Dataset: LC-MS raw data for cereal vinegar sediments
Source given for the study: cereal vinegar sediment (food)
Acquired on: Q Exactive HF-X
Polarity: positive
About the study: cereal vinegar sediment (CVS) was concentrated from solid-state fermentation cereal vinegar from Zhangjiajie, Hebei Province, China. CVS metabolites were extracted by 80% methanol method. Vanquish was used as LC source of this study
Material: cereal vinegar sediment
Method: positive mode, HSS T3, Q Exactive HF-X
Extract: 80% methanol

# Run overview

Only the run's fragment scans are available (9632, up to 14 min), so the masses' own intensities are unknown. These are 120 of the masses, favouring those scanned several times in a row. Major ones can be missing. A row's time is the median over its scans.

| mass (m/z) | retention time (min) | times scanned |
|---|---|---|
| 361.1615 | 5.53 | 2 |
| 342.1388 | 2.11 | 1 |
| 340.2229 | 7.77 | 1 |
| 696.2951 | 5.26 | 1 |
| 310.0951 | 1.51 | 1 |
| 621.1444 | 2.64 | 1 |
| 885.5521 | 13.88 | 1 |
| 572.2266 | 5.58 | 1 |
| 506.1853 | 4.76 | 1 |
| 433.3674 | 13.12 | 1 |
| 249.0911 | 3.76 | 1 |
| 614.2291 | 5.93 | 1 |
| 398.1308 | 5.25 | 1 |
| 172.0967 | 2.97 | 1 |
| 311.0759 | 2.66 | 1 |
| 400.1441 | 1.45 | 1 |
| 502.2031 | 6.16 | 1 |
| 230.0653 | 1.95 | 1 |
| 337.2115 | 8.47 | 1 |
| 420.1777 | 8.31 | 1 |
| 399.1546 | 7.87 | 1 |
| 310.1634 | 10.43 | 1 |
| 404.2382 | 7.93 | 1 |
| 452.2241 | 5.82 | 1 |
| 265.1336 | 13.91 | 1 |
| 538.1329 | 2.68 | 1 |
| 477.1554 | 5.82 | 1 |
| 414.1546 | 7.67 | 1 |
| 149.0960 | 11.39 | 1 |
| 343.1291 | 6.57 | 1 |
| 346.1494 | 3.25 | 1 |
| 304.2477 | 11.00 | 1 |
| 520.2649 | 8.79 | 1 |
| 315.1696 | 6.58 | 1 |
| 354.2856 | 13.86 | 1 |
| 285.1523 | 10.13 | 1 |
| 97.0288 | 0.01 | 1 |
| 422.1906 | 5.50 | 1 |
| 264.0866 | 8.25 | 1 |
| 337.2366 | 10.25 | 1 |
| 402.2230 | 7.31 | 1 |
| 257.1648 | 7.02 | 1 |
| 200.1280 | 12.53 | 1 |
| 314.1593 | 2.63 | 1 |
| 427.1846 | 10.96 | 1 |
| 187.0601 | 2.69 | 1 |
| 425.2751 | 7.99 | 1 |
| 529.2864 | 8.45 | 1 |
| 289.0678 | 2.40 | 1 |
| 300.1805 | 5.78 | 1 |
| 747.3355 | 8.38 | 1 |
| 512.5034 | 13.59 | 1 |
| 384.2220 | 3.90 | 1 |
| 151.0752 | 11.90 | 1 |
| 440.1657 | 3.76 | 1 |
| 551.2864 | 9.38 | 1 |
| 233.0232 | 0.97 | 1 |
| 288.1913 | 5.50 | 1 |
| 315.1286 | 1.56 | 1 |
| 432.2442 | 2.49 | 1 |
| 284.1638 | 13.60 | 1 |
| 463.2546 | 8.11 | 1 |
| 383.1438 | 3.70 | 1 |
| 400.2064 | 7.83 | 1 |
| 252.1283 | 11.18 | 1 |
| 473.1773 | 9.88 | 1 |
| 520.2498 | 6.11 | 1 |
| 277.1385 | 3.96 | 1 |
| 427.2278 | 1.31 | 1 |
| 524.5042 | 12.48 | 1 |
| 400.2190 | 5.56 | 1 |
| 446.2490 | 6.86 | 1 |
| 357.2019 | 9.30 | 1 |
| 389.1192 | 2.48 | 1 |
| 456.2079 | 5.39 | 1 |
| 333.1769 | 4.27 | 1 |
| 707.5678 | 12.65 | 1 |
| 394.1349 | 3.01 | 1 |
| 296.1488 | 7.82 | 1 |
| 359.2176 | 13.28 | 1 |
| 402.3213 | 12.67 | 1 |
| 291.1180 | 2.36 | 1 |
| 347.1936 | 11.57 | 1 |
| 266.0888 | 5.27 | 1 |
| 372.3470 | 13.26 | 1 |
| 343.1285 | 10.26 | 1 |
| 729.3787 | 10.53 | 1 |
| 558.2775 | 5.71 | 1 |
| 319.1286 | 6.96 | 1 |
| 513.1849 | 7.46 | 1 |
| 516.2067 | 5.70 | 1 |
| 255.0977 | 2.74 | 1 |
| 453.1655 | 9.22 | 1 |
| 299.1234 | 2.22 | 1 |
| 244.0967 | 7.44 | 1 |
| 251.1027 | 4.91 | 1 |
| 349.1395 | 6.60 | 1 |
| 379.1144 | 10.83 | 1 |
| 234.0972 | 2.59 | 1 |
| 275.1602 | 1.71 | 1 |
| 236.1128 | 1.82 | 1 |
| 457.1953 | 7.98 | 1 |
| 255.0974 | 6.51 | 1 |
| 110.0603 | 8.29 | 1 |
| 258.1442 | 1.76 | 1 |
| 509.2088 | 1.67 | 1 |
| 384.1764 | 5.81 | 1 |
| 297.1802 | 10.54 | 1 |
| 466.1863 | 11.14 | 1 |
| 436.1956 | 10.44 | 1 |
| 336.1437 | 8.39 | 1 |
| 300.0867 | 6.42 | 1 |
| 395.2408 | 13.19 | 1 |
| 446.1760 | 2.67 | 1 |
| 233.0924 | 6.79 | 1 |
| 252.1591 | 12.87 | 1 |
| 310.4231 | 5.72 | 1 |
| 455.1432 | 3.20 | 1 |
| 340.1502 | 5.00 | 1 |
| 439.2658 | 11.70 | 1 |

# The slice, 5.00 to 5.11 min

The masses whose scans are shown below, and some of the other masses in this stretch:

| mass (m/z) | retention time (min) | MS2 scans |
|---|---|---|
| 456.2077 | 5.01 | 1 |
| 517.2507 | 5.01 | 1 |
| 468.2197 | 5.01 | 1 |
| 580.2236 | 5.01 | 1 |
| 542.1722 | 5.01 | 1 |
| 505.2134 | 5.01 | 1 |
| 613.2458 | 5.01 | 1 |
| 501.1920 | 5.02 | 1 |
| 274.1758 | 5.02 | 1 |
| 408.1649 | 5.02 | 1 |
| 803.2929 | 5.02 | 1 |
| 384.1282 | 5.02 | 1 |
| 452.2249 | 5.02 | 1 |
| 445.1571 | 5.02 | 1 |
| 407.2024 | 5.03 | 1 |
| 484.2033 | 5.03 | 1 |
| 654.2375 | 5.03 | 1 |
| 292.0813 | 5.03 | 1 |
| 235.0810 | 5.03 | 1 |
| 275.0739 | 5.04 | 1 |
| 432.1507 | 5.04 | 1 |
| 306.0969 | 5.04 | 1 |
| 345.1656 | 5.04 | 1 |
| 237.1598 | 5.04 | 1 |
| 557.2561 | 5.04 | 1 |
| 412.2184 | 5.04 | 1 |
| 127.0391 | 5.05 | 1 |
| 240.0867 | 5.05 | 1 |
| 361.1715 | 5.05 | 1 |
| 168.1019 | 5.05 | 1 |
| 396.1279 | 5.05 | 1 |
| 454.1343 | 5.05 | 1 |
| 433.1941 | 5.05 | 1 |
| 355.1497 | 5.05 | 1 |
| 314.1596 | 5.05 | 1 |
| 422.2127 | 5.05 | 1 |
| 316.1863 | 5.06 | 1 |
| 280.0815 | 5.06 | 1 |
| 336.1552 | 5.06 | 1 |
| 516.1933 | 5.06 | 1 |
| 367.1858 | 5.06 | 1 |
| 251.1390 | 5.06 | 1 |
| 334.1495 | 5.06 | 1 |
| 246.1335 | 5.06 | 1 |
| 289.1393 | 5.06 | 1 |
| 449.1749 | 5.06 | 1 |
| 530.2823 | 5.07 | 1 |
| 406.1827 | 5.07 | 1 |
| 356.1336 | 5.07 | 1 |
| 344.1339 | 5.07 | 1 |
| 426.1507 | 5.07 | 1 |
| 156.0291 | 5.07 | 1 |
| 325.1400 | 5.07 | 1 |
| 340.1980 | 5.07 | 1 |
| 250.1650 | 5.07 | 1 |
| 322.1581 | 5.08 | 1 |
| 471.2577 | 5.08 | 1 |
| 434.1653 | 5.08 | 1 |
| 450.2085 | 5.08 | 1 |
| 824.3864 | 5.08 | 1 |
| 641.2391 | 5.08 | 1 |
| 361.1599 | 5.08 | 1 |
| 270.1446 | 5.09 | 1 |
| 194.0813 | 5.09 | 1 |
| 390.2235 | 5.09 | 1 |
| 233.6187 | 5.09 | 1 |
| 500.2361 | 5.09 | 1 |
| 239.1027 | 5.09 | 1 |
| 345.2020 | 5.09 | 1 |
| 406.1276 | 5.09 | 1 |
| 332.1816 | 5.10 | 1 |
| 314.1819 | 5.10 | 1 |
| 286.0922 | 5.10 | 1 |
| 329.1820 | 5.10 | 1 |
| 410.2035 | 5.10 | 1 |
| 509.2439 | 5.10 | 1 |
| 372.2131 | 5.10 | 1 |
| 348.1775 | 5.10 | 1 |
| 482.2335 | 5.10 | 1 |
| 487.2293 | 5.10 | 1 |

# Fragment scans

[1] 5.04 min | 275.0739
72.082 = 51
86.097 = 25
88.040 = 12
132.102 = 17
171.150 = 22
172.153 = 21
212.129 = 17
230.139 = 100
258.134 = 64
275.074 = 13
Fragments with one fitting formula: 88.040 C3H6NO2+, 72.082 C4H10N+. No confident formula. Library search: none.

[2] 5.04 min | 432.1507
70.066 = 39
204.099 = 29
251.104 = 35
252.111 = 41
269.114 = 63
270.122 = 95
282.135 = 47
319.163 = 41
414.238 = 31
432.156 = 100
Fragments with one fitting formula: 70.066 C4H8N+. No confident formula. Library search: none.

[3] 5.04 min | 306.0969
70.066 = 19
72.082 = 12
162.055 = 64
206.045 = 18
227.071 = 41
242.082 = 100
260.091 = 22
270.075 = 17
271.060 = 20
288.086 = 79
Ion C15H16NO6+, likely [M+H]+ of C15H15NO6; structure open. Confidence 0.96.
Peak assignments: m/z 242.082 C14H12NO3+ loss of CH2O2 + H2O; m/z 227.071 C14H11O3+ loss of CH5NO3; m/z 206.045 C10H8NO4+ loss of C5H8O2; m/z 162.055 C9H8NO2+ loss of C6H8O4; m/z 72.082 C4H10N+; m/z 70.066 C4H8N+

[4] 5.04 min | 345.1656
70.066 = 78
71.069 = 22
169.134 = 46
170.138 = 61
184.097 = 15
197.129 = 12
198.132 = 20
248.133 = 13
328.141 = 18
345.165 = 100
Mass differences fit NH3 to 328.141, C6H8O6 to 169.134. Fragments with one fitting formula: 169.134 C9H17N2O+, 70.066 C4H8N+. No confident formula. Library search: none.

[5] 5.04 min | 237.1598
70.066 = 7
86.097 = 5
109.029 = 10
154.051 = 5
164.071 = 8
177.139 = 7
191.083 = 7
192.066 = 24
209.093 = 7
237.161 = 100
Mass differences fit C2H4O2 to 177.139. Fragments with one fitting formula: 109.029 C6H5O2+, 86.097 C5H12N+. No confident formula. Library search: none.

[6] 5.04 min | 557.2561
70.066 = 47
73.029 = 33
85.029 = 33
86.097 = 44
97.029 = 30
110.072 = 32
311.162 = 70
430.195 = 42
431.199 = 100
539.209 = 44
Fragments with one fitting formula: 110.072 C5H8N3+, 97.029 C5H5O2+, 86.097 C5H12N+, 85.029 C4H5O2+, 73.029 C3H5O2+, 70.066 C4H8N+. No confident formula. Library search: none.

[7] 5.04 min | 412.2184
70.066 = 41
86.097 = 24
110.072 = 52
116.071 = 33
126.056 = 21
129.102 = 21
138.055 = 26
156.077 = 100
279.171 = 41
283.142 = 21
Fragments with one fitting formula: 156.077 C6H10N3O2+, 138.055 C7H8NO2+, 129.102 C6H13N2O+, 126.056 C6H8NO2+, 116.071 C5H10NO2+, 110.072 C5H8N3+, 86.097 C5H12N+, 70.066 C4H8N+. Formula candidates: C18H30N5O6+ 0.12. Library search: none.

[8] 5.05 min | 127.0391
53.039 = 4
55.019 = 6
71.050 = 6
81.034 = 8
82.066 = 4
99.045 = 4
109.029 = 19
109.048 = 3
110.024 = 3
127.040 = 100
Composition C6H7O3+; not identified further. Confidence 1.00.
Peak assignments: m/z 127.040 C6H7O3+ (precursor); m/z 109.029 C6H5O2+ loss of H2O; m/z 99.045 C5H7O2+ loss of CO; m/z 81.034 C5H5O+ loss of CH2O2; m/z 71.050 C4H7O+ loss of C2O2; m/z 55.019 C3H3O+ loss of C3H4O2; m/z 53.039 C4H5+ loss of C2H2O3

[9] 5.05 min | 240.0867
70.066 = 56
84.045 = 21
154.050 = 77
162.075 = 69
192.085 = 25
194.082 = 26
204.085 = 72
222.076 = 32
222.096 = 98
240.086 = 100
Best ion formula, uncertain: C11H14NO5+.

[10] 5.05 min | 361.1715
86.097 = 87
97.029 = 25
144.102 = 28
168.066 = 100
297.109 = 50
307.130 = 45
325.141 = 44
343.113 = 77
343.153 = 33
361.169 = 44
Fragments with one fitting formula: 168.066 C8H10NO3+, 144.102 C7H14NO2+, 97.029 C5H5O2+, 86.097 C5H12N+. No confident formula. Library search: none.

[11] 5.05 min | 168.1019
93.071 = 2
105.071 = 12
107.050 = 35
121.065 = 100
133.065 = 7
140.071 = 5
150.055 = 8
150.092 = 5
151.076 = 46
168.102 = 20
Composition C9H14NO2+; not identified further. Confidence 1.00.
Peak assignments: m/z 168.102 C9H14NO2+ (precursor); m/z 151.076 C9H11O2+ loss of NH3; m/z 150.092 C9H12NO+ loss of H2O; m/z 140.071 C7H10NO2+ loss of C2H4; m/z 133.065 C9H9O+ loss of H2O + NH3; m/z 121.065 C8H9O+ loss of CH5NO; m/z 107.050 C7H7O+ loss of C2H7NO; m/z 105.071 C8H9+ loss of CH5NO2

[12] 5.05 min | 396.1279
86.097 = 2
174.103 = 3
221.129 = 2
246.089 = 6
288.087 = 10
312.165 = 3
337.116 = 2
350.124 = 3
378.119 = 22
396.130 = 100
Mass differences fit H2O to 378.119, CH2O2 to 350.124. Fragments with one fitting formula: 174.103 C10H12N3+, 86.097 C5H12N+. Formula candidates: C12H23N5O8P+ 0.14; C17H19N5NaO5+ 0.09; C14H23KN5O6+ 0.09. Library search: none.

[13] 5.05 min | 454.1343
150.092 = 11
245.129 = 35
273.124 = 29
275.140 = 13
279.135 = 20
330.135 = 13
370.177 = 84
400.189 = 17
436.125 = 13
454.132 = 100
Fragments with one fitting formula: 150.092 C9H12NO+. No confident formula. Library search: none.

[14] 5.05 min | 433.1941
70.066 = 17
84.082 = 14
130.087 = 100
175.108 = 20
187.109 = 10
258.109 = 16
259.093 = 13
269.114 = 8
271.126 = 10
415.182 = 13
Fragments with one fitting formula: 130.087 C6H12NO2+, 84.082 C5H10N+, 70.066 C4H8N+. No confident formula. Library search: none.

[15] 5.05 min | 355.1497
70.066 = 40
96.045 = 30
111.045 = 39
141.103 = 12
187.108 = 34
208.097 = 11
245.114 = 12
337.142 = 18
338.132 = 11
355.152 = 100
Best ion formula, uncertain: C16H23N2O7+. Confidence 0.84.
Peak assignments: m/z 355.152 C16H23N2O7+ (precursor); m/z 337.142 C16H21N2O6+ loss of H2O; m/z 245.114 C10H17N2O5+ loss of C6H6O2; m/z 208.097 C11H14NO3+ loss of C5H9NO4; m/z 187.108 C8H15N2O3+ loss of C8H8O4; m/z 141.103 C7H13N2O+; m/z 111.045 C6H7O2+; m/z 96.045 C5H6NO+; m/z 70.066 C4H8N+

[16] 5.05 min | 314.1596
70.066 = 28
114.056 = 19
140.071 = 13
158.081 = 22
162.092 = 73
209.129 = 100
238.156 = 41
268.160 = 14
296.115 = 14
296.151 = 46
Best ion formula, uncertain: C15H24NO6+. Confidence 0.87.
Peak assignments: m/z 296.151 C15H22NO5+ loss of H2O; m/z 162.092 C10H12NO+ loss of C5H12O5; m/z 158.081 C7H12NO3+ loss of C8H12O3; m/z 140.071 C7H10NO2+ loss of C8H14O4; m/z 114.056 C5H8NO2+; m/z 70.066 C4H8N+

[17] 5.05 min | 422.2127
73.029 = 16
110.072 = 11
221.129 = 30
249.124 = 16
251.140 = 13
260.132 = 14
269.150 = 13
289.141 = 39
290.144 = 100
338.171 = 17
Fragments with one fitting formula: 110.072 C5H8N3+, 73.029 C3H5O2+. No confident formula. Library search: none.

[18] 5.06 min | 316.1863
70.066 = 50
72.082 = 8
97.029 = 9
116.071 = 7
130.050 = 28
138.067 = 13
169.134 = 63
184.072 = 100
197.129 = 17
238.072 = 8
Fragments with one fitting formula: 169.134 C9H17N2O+, 138.067 C6H8N3O+, 130.050 C5H8NO3+, 116.071 C5H10NO2+, 97.029 C5H5O2+, 72.082 C4H10N+, 70.066 C4H8N+. No confident formula. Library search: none.

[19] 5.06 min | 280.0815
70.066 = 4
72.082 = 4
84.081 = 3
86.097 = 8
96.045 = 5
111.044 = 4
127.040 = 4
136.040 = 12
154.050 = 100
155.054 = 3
Best ion formula, uncertain: C13H14NO6+. Confidence 0.72.
Peak assignments: m/z 154.050 C7H8NO3+ loss of C6H6O3; m/z 136.040 C7H6NO2+ loss of C6H8O4; m/z 127.040 C6H7O3+ loss of C7H7NO3; m/z 111.044 C6H7O2+ loss of C7H7NO4; m/z 96.045 C5H6NO+ loss of C8H8O5; m/z 70.066 C4H8N+

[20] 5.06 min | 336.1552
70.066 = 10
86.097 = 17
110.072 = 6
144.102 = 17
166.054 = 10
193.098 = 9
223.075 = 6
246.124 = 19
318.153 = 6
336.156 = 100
Best ion formula, uncertain: C16H22N3O5+. This spectrum alone may not be enough to confirm it. Confidence 0.64.
Peak assignments: m/z 336.156 C16H22N3O5+ (precursor); m/z 246.124 C13H16N3O2+ loss of C3H6O3; m/z 223.075 C13H9N3O+•; m/z 193.098 C10H13N2O2+ loss of C6H9NO3; m/z 166.054 C11H6N2+•; m/z 144.102 C7H14NO2+ loss of C9H8N2O3; m/z 110.072 C5H8N3+; m/z 86.097 C5H12N+; m/z 70.066 C4H8N+

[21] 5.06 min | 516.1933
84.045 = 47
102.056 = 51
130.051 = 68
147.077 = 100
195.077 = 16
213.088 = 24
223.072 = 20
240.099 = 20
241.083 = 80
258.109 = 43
Fragments with one fitting formula: 147.077 C5H11N2O3+, 130.051 C5H8NO3+, 102.056 C4H8NO2+, 84.045 C4H6NO+. Formula candidates: C20H30N5O11+ 0.08. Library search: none.

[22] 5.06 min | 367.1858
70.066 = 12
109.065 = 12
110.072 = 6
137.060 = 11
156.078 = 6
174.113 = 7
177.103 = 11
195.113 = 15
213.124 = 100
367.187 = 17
Fragments with one fitting formula: 174.113 C8H16NO3+, 156.078 C6H10N3O2+, 110.072 C5H8N3+, 109.065 C7H9O+, 70.066 C4H8N+. Formula candidates: C18H27N2O6+ 0.46. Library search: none.

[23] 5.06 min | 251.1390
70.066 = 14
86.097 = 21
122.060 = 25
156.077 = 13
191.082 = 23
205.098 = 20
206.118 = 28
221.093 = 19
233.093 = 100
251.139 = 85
Best ion formula, uncertain: C13H19N2O3+. Confidence 0.54.
Peak assignments: m/z 251.139 C13H19N2O3+ (precursor); m/z 221.093 C11H13N2O3+ loss of C2H6; m/z 206.118 C12H16NO2+ loss of CH3NO; m/z 205.098 C11H13N2O2+ loss of C2H6O; m/z 191.082 C10H11N2O2+ loss of C3H8O; m/z 122.060 C7H8NO+ loss of C6H11NO2; m/z 86.097 C5H12N+ loss of C8H7NO3; m/z 70.066 C4H8N+ loss of C9H11NO3

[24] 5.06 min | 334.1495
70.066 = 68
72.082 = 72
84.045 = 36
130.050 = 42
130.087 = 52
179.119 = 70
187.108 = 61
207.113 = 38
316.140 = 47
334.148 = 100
Mass differences fit H2O to 316.140. Fragments with one fitting formula: 130.087 C6H12NO2+, 130.050 C5H8NO3+, 84.045 C4H6NO+, 72.082 C4H10N+, 70.066 C4H8N+. No confident formula. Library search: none.

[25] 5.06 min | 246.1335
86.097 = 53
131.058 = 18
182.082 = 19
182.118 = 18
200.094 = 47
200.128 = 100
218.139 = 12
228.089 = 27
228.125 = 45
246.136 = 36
Composition C11H20NO5+; not identified further. Confidence 1.00. Class: Carboxylic acids and derivatives.
Peak assignments: m/z 246.136 C11H20NO5+ (precursor); m/z 218.139 C10H20NO4+ loss of CO; m/z 200.128 C10H18NO3+ loss of CH2O2; m/z 200.094 C9H14NO4+ loss of C2H6O; m/z 182.118 C10H16NO2+ loss of CH2O2 + H2O; m/z 182.082 C9H12NO3+; m/z 86.097 C5H12N+ loss of C6H8O5

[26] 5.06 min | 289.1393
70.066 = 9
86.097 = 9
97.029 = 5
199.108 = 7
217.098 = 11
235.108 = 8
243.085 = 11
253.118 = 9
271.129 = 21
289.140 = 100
Composition C12H21N2O6+; not identified further. Confidence 0.99.
Peak assignments: m/z 289.140 C12H21N2O6+ (precursor); m/z 271.129 C12H19N2O5+ loss of H2O; m/z 235.108 C12H15N2O3+ loss of 3 H2O; m/z 217.098 C12H13N2O2+; m/z 199.108 C9H15N2O3+ loss of C3H6O3; m/z 97.029 C5H5O2+ loss of C7H16N2O4; m/z 86.097 C5H12N+; m/z 70.066 C4H8N+

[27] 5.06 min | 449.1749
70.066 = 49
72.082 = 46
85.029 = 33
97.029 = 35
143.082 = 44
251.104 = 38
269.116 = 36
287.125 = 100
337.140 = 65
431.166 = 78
Mass differences fit H2O to 431.166, C6H10O5 to 287.125. Fragments with one fitting formula: 143.082 C6H11N2O2+, 97.029 C5H5O2+, 85.029 C4H5O2+, 72.082 C4H10N+, 70.066 C4H8N+. No confident formula. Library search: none.

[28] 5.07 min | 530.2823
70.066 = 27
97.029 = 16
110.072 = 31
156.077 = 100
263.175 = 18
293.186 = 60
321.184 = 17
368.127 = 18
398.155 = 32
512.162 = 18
Fragments with one fitting formula: 156.077 C6H10N3O2+, 110.072 C5H8N3+, 97.029 C5H5O2+, 70.066 C4H8N+. No confident formula. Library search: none.

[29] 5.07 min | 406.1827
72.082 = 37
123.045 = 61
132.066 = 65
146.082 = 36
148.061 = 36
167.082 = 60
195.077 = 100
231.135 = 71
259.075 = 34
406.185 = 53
Fragments with one fitting formula: 167.082 C8H11N2O2+, 148.061 C5H10NO4+, 146.082 C6H12NO3+, 132.066 C5H10NO3+, 123.045 C7H7O2+, 72.082 C4H10N+. Formula candidates: C17H32N3O4S2+ 0.11. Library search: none.

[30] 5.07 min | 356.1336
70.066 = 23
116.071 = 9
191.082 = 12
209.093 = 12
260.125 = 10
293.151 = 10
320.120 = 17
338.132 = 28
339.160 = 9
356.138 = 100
Fragments with one fitting formula: 116.071 C5H10NO2+, 70.066 C4H8N+. No confident formula. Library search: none.

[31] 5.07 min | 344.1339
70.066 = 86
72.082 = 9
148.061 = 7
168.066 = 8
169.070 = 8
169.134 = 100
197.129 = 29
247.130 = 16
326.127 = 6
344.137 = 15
Best ion formula, uncertain: C15H22NO8+. This scan alone may not settle the call. Much of the strong signal is not assigned to this ion.

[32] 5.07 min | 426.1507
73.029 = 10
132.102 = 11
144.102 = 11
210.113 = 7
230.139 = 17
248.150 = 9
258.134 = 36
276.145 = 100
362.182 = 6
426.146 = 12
Formula candidates: C18H24N3O9+ 0.75. The first would be C18H23N3O9 as [M+H]+. If C18H24N3O9+: fragment formulas: 258.134 C12H20NO5+, 230.139 C11H20NO4+, 210.113 C11H16NO3+, 144.102 C7H14NO2+, 132.102 C6H14NO2+, 73.029 C3H5O2+. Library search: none.

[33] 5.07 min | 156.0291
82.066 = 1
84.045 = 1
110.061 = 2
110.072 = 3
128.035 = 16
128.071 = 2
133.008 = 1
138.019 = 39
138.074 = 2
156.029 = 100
Ion C6H6NO4+, likely [M+H]+ of C6H5NO4; structure open. Confidence 0.87.
Peak assignments: m/z 156.029 C6H6NO4+ (precursor); m/z 138.019 C6H4NO3+ loss of H2O; m/z 128.035 C5H6NO3+ loss of CO

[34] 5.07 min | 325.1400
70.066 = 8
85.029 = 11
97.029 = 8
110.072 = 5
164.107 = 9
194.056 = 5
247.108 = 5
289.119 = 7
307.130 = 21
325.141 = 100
Best ion formula, uncertain: C15H21N2O6+. Confidence 0.52.
Peak assignments: m/z 325.141 C15H21N2O6+ (precursor); m/z 307.130 C15H19N2O5+ loss of H2O; m/z 289.119 C15H17N2O4+ loss of 2 H2O; m/z 247.108 C13H15N2O3+ loss of C2H6O3; m/z 164.107 C10H14NO+ loss of C5H7NO5; m/z 97.029 C5H5O2+; m/z 85.029 C4H5O2+; m/z 70.066 C4H8N+

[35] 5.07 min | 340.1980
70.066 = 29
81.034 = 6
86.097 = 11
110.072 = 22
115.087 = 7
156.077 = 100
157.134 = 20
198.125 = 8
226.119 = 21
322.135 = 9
Ion C15H26N5O4+, likely [M+H]+ of C15H25N5O4; structure open. Confidence 0.98.
Peak assignments: m/z 226.119 C10H16N3O3+ loss of C5H10N2O; m/z 198.125 C9H16N3O2+ loss of C6H10N2O2; m/z 157.134 C8H17N2O+ loss of C7H9N3O3; m/z 156.077 C6H10N3O2+ loss of C9H16N2O2; m/z 115.087 C5H11N2O+; m/z 110.072 C5H8N3+; m/z 86.097 C5H12N+; m/z 81.034 C5H5O+; m/z 70.066 C4H8N+

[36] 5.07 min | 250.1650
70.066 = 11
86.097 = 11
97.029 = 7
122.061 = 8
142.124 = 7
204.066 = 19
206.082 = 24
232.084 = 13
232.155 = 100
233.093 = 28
Ion C11H24NO5+, likely [M+H]+ of C11H23NO5; structure open. Confidence 0.95.
Peak assignments: m/z 232.155 C11H22NO4+ loss of H2O; m/z 142.124 C8H16NO+ loss of C3H8O4; m/z 122.061 C7H8NO+; m/z 97.029 C5H5O2+; m/z 86.097 C5H12N+ loss of C6H12O5; m/z 70.066 C4H8N+ loss of C7H16O5

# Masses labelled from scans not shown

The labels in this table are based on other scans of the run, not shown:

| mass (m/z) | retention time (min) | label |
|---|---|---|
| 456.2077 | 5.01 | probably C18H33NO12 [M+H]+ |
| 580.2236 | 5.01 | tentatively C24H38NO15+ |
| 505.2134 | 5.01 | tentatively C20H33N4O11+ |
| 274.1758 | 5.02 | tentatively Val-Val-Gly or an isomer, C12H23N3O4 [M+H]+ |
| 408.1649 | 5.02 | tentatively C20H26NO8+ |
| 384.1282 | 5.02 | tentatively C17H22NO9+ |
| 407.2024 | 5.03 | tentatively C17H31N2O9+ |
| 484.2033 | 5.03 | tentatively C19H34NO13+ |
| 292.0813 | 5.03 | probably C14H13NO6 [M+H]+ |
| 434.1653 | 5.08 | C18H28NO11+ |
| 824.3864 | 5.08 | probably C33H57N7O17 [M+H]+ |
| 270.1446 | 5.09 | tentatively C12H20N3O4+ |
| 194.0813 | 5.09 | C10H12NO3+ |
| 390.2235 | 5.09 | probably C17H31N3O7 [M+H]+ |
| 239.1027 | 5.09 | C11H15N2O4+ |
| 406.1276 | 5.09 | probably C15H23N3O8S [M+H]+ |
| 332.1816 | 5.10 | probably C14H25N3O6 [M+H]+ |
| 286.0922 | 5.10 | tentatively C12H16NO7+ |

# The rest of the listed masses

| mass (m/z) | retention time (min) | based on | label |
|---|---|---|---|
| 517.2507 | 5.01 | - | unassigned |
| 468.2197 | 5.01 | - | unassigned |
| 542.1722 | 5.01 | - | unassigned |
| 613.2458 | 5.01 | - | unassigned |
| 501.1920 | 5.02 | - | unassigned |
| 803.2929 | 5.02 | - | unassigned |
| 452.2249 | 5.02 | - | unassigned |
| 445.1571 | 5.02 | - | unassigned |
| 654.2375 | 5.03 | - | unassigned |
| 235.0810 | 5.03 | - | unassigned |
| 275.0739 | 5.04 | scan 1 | unassigned |
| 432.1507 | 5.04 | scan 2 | unassigned |
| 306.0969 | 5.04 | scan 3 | probably C15H15NO6 [M+H]+ |
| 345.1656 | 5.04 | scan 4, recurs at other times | unassigned (perhaps background, or a peak's tail) |
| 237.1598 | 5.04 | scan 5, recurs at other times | unassigned (perhaps background, or a peak's tail) |
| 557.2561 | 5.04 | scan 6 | unassigned |
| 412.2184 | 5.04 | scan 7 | unassigned |
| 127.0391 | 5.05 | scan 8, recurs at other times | C6H7O3+ (perhaps background, or a peak's tail) |
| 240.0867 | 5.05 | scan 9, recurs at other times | tentatively C11H14NO5+ (perhaps background, or a peak's tail) |
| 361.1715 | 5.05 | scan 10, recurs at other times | unassigned (perhaps background, or a peak's tail) |
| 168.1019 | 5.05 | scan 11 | C9H14NO2+ |
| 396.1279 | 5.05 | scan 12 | unassigned |
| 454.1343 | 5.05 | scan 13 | unassigned |
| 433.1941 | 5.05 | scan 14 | unassigned |
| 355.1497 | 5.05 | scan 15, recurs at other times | tentatively C16H23N2O7+ (perhaps background, or a peak's tail) |
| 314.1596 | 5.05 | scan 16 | tentatively C15H24NO6+ |
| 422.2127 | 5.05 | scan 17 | unassigned |
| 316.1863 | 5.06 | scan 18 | unassigned |
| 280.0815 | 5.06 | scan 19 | tentatively C13H14NO6+ |
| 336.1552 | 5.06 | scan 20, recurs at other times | tentatively C16H22N3O5+ (perhaps background, or a peak's tail) |
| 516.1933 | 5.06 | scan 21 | unassigned |
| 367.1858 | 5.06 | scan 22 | unassigned |
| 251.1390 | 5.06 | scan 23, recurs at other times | tentatively C13H19N2O3+ (perhaps background, or a peak's tail) |
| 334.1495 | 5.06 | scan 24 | unassigned |
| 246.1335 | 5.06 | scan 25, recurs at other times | C11H20NO5+ (perhaps background, or a peak's tail) |
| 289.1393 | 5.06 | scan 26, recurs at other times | C12H21N2O6+ (perhaps background, or a peak's tail) |
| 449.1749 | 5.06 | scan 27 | unassigned |
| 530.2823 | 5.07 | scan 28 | unassigned |
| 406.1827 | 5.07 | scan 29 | unassigned |
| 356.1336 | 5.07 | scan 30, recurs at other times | unassigned (perhaps background, or a peak's tail) |
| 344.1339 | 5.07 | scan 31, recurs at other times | tentatively C15H22NO8+ (the spectrum may be mixed) (perhaps background, or a peak's tail) |
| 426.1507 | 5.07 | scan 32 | unassigned |
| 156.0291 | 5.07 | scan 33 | probably C6H5NO4 [M+H]+ |
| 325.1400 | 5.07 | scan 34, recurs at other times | tentatively C15H21N2O6+ (perhaps background, or a peak's tail) |
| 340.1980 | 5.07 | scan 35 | probably C15H25N5O4 [M+H]+ |
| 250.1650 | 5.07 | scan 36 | probably C11H23NO5 [M+H]+ |
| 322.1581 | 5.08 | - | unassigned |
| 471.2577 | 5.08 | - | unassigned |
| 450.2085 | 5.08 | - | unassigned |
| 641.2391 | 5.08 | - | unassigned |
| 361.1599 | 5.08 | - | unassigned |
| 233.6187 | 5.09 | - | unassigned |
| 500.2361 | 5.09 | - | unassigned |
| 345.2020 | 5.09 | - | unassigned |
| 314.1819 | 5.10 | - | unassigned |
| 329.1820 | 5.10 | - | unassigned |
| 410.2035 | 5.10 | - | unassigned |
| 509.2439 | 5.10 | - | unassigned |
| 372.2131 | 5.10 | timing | probably [M+H-H2O]+ of the molecule that gives 390.2235 (C17H31N3O7) |
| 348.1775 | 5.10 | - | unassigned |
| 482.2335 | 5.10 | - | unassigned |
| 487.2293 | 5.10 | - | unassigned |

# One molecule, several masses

- At 5.09 min, 2 masses probably come from one molecule, C17H31N3O7: 390.2235 [M+H]+ and 372.2131 [M+H-H2O]+.